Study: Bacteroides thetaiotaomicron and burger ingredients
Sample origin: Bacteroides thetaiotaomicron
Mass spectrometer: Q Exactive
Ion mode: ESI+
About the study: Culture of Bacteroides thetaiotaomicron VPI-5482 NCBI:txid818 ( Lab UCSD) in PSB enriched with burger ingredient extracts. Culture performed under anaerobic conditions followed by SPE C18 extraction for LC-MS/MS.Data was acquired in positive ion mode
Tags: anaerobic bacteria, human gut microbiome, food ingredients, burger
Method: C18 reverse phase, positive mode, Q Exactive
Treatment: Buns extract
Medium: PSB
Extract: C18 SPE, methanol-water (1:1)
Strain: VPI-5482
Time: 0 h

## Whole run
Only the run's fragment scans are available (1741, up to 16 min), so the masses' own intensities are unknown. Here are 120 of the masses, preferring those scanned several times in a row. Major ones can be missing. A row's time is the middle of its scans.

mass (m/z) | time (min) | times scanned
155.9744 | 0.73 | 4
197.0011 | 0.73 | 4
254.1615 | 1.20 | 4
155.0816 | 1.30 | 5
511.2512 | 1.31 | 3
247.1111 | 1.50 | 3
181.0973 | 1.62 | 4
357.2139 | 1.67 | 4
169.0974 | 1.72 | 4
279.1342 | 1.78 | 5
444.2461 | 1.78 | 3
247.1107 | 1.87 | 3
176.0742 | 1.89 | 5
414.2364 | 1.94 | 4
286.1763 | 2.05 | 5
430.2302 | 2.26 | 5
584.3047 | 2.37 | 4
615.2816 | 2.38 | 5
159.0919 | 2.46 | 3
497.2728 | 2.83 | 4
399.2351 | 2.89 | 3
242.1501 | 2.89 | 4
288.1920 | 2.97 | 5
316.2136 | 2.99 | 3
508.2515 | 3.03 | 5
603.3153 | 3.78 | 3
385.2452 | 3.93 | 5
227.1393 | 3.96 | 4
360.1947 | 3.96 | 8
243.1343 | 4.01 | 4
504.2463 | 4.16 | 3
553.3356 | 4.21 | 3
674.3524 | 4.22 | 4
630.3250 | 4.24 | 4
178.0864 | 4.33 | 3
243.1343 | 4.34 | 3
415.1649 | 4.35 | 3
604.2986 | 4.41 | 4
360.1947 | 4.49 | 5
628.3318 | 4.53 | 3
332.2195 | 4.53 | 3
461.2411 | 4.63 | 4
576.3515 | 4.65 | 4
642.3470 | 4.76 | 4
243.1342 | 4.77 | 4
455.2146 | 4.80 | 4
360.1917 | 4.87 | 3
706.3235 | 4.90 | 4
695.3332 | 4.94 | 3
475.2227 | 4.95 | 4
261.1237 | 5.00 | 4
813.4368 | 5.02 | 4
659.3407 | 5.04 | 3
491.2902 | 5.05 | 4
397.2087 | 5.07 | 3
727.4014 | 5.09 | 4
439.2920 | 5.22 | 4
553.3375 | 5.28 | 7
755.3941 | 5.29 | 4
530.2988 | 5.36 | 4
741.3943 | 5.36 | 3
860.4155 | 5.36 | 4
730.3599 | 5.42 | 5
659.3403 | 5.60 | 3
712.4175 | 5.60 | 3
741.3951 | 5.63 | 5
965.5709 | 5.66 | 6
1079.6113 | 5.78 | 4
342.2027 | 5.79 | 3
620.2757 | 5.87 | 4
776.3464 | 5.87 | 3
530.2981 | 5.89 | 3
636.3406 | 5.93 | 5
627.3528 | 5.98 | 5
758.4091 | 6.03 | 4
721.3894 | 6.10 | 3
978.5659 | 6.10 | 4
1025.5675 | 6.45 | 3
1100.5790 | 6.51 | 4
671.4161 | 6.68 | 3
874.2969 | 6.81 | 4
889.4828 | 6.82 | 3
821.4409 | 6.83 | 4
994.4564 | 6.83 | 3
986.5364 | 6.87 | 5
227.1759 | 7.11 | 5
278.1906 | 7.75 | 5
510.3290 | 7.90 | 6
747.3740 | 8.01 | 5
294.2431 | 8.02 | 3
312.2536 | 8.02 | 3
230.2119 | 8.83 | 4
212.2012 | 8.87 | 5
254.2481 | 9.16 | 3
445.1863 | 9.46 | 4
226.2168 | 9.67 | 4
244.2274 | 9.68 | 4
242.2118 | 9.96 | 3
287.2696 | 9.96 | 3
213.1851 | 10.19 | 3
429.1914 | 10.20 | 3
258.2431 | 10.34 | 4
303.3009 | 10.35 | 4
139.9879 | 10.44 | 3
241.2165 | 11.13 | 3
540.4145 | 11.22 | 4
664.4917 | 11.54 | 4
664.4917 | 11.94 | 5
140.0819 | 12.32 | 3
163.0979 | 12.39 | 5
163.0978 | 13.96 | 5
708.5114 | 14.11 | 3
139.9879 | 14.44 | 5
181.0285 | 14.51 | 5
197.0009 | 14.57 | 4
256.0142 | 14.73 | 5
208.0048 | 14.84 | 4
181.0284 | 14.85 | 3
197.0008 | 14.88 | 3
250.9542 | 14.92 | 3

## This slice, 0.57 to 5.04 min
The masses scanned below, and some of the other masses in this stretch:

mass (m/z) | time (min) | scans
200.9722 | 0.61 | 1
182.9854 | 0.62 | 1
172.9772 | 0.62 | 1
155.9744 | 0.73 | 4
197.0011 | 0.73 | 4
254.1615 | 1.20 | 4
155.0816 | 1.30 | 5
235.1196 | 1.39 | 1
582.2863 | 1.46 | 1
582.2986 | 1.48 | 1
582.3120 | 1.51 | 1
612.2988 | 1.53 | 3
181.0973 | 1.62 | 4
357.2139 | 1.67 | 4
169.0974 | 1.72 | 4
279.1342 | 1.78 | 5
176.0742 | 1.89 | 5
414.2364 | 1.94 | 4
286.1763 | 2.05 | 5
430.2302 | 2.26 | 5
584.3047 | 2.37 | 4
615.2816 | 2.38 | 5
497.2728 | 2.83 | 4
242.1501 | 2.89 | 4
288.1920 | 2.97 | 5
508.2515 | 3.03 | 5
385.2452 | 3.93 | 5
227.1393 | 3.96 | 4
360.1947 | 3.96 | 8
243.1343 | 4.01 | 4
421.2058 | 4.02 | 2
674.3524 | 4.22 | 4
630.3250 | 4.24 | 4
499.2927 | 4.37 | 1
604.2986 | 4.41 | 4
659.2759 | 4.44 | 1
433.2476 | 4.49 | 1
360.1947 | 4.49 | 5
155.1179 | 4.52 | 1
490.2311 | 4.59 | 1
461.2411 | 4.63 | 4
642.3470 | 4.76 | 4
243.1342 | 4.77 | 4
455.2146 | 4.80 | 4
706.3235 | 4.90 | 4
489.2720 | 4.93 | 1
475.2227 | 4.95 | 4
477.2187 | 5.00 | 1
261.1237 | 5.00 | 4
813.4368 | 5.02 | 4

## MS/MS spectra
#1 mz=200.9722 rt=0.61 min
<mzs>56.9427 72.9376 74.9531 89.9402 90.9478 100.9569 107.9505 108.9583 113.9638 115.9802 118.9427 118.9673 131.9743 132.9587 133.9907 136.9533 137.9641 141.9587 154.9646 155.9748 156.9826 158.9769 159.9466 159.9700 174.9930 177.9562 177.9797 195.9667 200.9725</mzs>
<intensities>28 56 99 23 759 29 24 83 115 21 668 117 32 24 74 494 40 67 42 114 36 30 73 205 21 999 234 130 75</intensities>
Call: Likely inorganic or metal-containing ion.

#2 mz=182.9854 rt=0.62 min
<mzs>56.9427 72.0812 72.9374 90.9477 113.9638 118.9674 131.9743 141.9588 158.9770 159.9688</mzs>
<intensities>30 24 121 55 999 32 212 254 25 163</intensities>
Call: Likely inorganic or metal-containing ion.

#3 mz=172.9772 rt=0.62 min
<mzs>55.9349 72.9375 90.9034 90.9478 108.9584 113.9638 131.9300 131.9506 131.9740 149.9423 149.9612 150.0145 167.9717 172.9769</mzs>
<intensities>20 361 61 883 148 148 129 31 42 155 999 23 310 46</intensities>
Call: Likely inorganic or metal-containing ion.

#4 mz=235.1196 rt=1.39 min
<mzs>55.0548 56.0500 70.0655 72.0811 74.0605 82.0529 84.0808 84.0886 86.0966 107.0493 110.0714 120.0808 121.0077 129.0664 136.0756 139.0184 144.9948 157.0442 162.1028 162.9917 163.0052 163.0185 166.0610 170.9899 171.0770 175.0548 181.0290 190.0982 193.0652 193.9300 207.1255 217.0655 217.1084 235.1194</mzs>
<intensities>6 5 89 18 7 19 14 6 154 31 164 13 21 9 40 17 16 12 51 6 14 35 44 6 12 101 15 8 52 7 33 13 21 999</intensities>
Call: Tentatively Cyclo(his-pro), O=C1C(Cc2cnc[nH]2)N=C(O)C2CCCN12 (C11H14N4O2, [M+H]+).
Peak formulas, by exact mass:
- 235.1194 precursor
- 217.1084 C11H13N4O+ loss of H2O
- 190.0982 C10H12N3O+ loss of CH3NO
- 166.0610 C7H8N3O2+ loss of C4H7N
- 162.1028 C9H12N3+ loss of C2H3NO2
- 136.0756 C8H10NO+ loss of C3H5N3O
- 129.0664 C5H9N2O2+ loss of C6H6N2
- 120.0808 C8H10N+ loss of C3H5N3O2
- 110.0714 C5H8N3+ loss of C6H7NO2
- 107.0493 C7H7O+ loss of C4H8N4O
- 86.0966 C5H12N+ loss of C6H3N3O2
- 84.0808 C5H10N+ loss of C6H5N3O2
- 74.0605 C3H8NO+ loss of C8H7N3O
- 72.0811 C4H10N+ loss of C7H5N3O2
- 70.0655 C4H8N+ loss of C7H7N3O2
Chance of each structure for C11H14N4O2 [M+H]+:
- Cyclo(his-pro), O=C1C(Cc2cnc[nH]2)N=C(O)C2CCCN12 (0.69)
- none of these (0.31)

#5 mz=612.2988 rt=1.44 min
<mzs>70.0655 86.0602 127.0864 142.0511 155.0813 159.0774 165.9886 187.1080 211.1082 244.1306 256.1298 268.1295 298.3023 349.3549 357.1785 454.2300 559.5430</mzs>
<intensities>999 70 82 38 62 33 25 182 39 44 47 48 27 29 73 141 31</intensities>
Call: Likely formula C26H41N7O10 ([M+H]+, ion C26H42N7O10+). Likely class: Polypeptides.
Peak formulas, by exact mass:
- 454.2300 C20H32N5O7+ loss of C6H10N2O3
- 268.1295 C12H18N3O4+
- 244.1306 C11H14N7+
- 187.1080 C8H15N2O3+
- 155.0813 C7H11N2O2+
- 127.0864 C6H11N2O+
- 86.0602 C4H8NO+
- 70.0655 C4H8N+

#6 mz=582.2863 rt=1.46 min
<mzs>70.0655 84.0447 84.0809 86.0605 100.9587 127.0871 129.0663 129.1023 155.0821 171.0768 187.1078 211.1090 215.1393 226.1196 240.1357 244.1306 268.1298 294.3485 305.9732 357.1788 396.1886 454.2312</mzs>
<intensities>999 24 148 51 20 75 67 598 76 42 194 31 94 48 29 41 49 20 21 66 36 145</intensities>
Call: Tentative composition C25H40N7O9+.
Peak formulas, by exact mass:
- 244.1306 C11H14N7+
- 226.1196 C10H16N3O3+
- 215.1393 C10H19N2O3+
- 187.1078 C8H15N2O3+
- 171.0768 C7H11N2O3+
- 155.0821 C7H11N2O2+
- 129.1023 C6H13N2O+
- 129.0663 C5H9N2O2+
- 127.0871 C6H11N2O+
- 86.0605 C4H8NO+
- 84.0809 C5H10N+
- 70.0655 C4H8N+

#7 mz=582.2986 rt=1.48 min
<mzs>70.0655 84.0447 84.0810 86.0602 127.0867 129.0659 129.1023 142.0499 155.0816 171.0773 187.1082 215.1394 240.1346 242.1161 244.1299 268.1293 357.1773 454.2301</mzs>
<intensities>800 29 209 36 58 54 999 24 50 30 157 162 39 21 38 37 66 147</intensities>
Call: Ranked ion formulas (unconfirmed): C23H44N5O12+, score 0.77. Top candidate: [M+H]+ of C23H43N5O12. Assuming C23H44N5O12+: fragment formulas: 357.1773 C15H25N4O6+, 215.1394 C10H19N2O3+, 187.1082 C8H15N2O3+, 155.0816 C7H11N2O2+, 129.1023 C6H13N2O+, 129.0659 C5H9N2O2+, 127.0867 C6H11N2O+, 84.0810 C5H10N+, 70.0655 C4H8N+.

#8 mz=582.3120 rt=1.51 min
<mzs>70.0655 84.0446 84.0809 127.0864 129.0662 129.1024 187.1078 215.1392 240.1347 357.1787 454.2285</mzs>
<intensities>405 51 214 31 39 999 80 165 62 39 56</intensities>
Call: Fragments with one fitting formula: 129.1024 C6H13N2O+, 84.0809 C5H10N+, 84.0446 C4H6NO+, 70.0655 C4H8N+.

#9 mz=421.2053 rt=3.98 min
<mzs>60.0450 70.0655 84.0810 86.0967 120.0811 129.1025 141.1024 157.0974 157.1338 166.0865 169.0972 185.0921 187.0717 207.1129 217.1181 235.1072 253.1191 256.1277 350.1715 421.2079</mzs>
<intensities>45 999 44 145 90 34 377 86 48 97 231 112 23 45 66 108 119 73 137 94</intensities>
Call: Fragments with one fitting formula: 169.0972 C8H13N2O2+, 166.0865 C9H12NO2+, 157.0974 C7H13N2O2+, 141.1024 C7H13N2O+, 120.0811 C8H10N+, 86.0967 C5H12N+, 70.0655 C4H8N+.

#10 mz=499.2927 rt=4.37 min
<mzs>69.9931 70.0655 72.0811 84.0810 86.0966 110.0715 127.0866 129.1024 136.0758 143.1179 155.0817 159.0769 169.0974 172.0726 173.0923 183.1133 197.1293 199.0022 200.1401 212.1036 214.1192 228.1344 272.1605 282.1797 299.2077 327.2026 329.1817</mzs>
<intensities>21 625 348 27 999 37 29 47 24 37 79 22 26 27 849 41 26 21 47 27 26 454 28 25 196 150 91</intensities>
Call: Fragments with one fitting formula: 173.0923 C7H13N2O3+, 155.0817 C7H11N2O2+, 86.0966 C5H12N+, 72.0811 C4H10N+, 70.0655 C4H8N+.

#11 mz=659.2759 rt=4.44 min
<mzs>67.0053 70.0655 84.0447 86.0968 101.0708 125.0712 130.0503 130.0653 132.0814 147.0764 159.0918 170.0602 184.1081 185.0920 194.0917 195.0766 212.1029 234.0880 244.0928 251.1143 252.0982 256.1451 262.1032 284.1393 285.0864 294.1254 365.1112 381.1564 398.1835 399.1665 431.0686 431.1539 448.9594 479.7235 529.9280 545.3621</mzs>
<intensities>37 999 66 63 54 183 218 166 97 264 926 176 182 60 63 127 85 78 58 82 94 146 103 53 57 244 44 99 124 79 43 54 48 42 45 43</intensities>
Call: [M+H]+ of C29H38N8O10; probably NC(=O)CCC(NC(=O)C(CC(=O)O)NC(=O)C(Cc1c[nH]c2ccccc12)NC(=O)C1CCCN1C(=O)C(N)CC(N)=O)C(=O)O or a near isomer.
Peak formulas, by exact mass:
- 431.0686 C15H11N8O8+
- 398.1835 C20H24N5O4+
- 381.1564 C20H21N4O4+
- 365.1112 C16H13N8O3+
- 294.1254 C19H18O3+•
- 285.0864 C15H13N2O4+
- 284.1393 C16H18N3O2+
- 262.1032 C9H16N3O6+
- 256.1451 C15H18N3O+
- 252.0982 C11H14N3O4+
- 251.1143 C11H15N4O3+
- 244.0928 C9H14N3O5+
- 234.0880 C11H12N3O3+
- 212.1029 C9H14N3O3+
- 195.0766 C9H11N2O3+
- 194.0917 C9H12N3O2+
- 185.0920 C8H13N2O3+
- 184.1081 C8H14N3O2+
- 170.0602 C11H8NO+
- 159.0918 C10H11N2+
- 147.0764 C5H11N2O3+
- 132.0814 C9H10N+
- 130.0653 C9H8N+
- 130.0503 C5H8NO3+
- 125.0712 C6H9N2O+
- 101.0708 C4H9N2O+
- 86.0968 C5H12N+
- 84.0447 C4H6NO+
- 70.0655 C4H8N+

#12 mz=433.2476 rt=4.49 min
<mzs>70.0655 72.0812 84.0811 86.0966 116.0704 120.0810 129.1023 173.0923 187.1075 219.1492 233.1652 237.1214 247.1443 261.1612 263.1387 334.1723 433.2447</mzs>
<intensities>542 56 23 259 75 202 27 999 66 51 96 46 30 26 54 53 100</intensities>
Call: Fragments with one fitting formula: 173.0923 C7H13N2O3+, 120.0810 C8H10N+, 116.0704 C5H10NO2+, 86.0966 C5H12N+, 72.0812 C4H10N+, 70.0655 C4H8N+.

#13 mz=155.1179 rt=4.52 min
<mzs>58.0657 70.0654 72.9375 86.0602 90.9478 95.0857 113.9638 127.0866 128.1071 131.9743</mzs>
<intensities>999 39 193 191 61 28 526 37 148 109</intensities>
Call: Likely formula C8H14N2O ([M+H]+, ion C8H15N2O+).
Peak formulas, by exact mass:
- 128.1071 C7H14NO+ loss of HCN
- 86.0602 C4H8NO+ loss of C4H7N
- 58.0657 C3H8N+ loss of C5H7NO
Chance of each structure for C8H14N2O [M+H]+:
- N-(2-cyanopropan-2-yl)-2-methylpropanamide, CC(C)C(=O)NC(C)(C)C#N (0.09)
- N-(1-cyanopropyl)butanamide, CCCC(=O)NC(C#N)CC (0.07)
- N-(1-cyanopropyl)-2-methylpropanamide, CCC(C#N)NC(=O)C(C)C (0.06)
- none of these (0.78)

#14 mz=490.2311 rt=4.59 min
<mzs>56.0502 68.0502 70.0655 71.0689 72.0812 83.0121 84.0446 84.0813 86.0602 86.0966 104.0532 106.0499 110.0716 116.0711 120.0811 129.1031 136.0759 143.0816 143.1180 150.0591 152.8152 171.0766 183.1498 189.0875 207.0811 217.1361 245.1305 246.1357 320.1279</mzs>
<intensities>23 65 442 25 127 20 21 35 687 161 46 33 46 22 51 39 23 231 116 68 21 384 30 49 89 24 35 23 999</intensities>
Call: Tentative composition C20H36N5O7S+.
Peak formulas, by exact mass:
- 320.1279 C12H22N3O5S+ loss of C8H14N2O2
- 207.0811 C15H11O+
- 189.0875 C7H13N2O4+
- 171.0766 C7H11N2O3+
- 150.0591 C5H12NO2S+
- 143.1180 C7H15N2O+
- 143.0816 C6H11N2O2+
- 120.0811 C8H10N+
- 110.0716 C5H8N3+
- 104.0532 C4H10NS+
- 86.0966 C5H12N+
- 86.0602 C4H8NO+
- 72.0812 C4H10N+
- 70.0655 C4H8N+
- 68.0502 C4H6N+

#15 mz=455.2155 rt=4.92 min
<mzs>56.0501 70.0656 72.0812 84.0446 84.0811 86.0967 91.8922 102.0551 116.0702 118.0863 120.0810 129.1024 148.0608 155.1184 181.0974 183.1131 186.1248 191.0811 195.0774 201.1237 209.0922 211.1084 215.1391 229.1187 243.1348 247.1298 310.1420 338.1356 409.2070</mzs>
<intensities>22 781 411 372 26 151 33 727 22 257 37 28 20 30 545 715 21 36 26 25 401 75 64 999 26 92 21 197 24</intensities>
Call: Likely formula C20H30N4O8 ([M+H]+, ion C20H31N4O8+). Likely class: Polypeptides.
Peak formulas, by exact mass:
- 338.1356 C15H20N3O6+ loss of C5H11NO2
- 247.1298 C10H19N2O5+
- 229.1187 C10H17N2O4+
- 215.1391 C10H19N2O3+
- 211.1084 C10H15N2O3+
- 209.0922 C10H13N2O3+
- 183.1131 C9H15N2O2+
- 181.0974 C9H13N2O2+
- 118.0863 C5H12NO2+
- 102.0551 C4H8NO2+
- 86.0967 C5H12N+
- 84.0446 C4H6NO+
- 72.0812 C4H10N+
- 70.0656 C4H8N+
Chance of each structure for C20H32N4O9 [M+H-H2O]+:
- CC(C)C(NC(=O)C(CCC(=O)O)NC(=O)C1CCCN1C(=O)C(N)CCC(=O)O)C(=O)O (in silico) (0.10)
- none of these (0.90)

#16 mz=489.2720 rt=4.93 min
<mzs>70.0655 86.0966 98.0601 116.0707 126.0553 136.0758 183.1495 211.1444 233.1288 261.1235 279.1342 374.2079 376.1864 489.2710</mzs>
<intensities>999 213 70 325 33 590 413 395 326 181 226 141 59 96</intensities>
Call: Tentatively CC(C)CC(N)C(=O)N1CCCC1C(=O)NC(Cc1ccc(O)cc1)C(=O)N1CCCC1C(=O)O or a related isomer (C25H36N4O6, [M+H]+).
Peak formulas, by exact mass:
- 489.2710 precursor
- 376.1864 C19H26N3O5+ loss of C6H11NO
- 374.2079 C20H28N3O4+ loss of C5H9NO2
- 279.1342 C14H19N2O4+
- 261.1235 C14H17N2O3+
- 233.1288 C13H17N2O2+
- 211.1444 C11H19N2O2+
- 183.1495 C10H19N2O+
- 136.0758 C8H10NO+
- 116.0707 C5H10NO2+
- 98.0601 C5H8NO+
- 86.0966 C5H12N+
- 70.0655 C4H8N+

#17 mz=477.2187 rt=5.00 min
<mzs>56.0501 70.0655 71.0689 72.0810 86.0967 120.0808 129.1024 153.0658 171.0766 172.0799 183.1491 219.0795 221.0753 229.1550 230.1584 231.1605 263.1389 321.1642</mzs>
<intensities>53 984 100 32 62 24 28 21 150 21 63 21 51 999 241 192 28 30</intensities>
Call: Fragments with one fitting formula: 171.0766 C7H11N2O3+, 86.0967 C5H12N+, 70.0655 C4H8N+, 56.0501 C3H6N+.

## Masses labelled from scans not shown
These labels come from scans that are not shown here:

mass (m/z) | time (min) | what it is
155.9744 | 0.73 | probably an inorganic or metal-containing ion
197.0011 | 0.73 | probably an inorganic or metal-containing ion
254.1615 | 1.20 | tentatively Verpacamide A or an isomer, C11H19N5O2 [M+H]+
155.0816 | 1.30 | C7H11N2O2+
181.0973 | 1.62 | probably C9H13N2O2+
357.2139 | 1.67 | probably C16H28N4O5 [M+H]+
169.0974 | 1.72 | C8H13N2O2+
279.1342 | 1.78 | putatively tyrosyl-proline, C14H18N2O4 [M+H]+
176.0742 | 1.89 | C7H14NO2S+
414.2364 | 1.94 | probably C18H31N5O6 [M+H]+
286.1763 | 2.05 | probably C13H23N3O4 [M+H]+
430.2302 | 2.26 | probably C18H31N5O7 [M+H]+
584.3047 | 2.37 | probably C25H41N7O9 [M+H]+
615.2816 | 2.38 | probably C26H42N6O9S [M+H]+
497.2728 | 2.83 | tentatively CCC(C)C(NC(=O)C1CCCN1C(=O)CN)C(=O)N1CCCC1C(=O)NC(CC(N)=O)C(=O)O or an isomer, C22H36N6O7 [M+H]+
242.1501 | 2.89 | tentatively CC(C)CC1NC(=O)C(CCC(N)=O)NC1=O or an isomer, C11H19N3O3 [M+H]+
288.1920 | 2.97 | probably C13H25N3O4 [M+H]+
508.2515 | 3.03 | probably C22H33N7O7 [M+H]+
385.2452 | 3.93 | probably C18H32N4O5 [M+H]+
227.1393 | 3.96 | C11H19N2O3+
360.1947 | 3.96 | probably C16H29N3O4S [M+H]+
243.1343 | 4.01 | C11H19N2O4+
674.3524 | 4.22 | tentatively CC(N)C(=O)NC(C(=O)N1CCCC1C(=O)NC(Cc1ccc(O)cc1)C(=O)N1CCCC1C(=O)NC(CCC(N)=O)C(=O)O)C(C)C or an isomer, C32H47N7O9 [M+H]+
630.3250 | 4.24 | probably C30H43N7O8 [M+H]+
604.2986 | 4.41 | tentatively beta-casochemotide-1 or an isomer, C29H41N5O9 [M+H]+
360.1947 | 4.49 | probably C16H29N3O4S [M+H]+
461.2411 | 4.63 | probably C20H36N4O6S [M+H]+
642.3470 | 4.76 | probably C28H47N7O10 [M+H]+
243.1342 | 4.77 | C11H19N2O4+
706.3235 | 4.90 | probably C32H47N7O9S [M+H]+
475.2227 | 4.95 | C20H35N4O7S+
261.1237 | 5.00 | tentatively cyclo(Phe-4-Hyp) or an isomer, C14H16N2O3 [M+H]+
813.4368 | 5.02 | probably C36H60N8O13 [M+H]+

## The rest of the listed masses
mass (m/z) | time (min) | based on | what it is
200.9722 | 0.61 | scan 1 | probably an inorganic or metal-containing ion
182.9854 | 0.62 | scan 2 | probably an inorganic or metal-containing ion
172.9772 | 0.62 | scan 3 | probably an inorganic or metal-containing ion
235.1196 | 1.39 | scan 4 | tentatively Cyclo(his-pro), C11H14N4O2 [M+H]+
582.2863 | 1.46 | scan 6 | tentatively C25H40N7O9+
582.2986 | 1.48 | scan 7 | unassigned
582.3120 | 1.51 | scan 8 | unassigned
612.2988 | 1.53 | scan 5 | probably C26H41N7O10 [M+H]+
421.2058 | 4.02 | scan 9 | unassigned
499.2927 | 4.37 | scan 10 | unassigned
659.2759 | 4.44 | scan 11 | likely NC(=O)CCC(NC(=O)C(CC(=O)O)NC(=O)C(Cc1c[nH]c2ccccc12)NC(=O)C1CCCN1C(=O)C(N)CC(N)=O)C(=O)O or an isomer, C29H38N8O10 [M+H]+
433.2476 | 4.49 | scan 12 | unassigned
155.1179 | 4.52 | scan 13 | probably C8H14N2O [M+H]+
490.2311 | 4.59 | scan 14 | tentatively C20H36N5O7S+
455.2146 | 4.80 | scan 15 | probably C20H30N4O8 [M+H]+
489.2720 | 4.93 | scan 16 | tentatively CC(C)CC(N)C(=O)N1CCCC1C(=O)NC(Cc1ccc(O)cc1)C(=O)N1CCCC1C(=O)O or an isomer, C25H36N4O6 [M+H]+
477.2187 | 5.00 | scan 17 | unassigned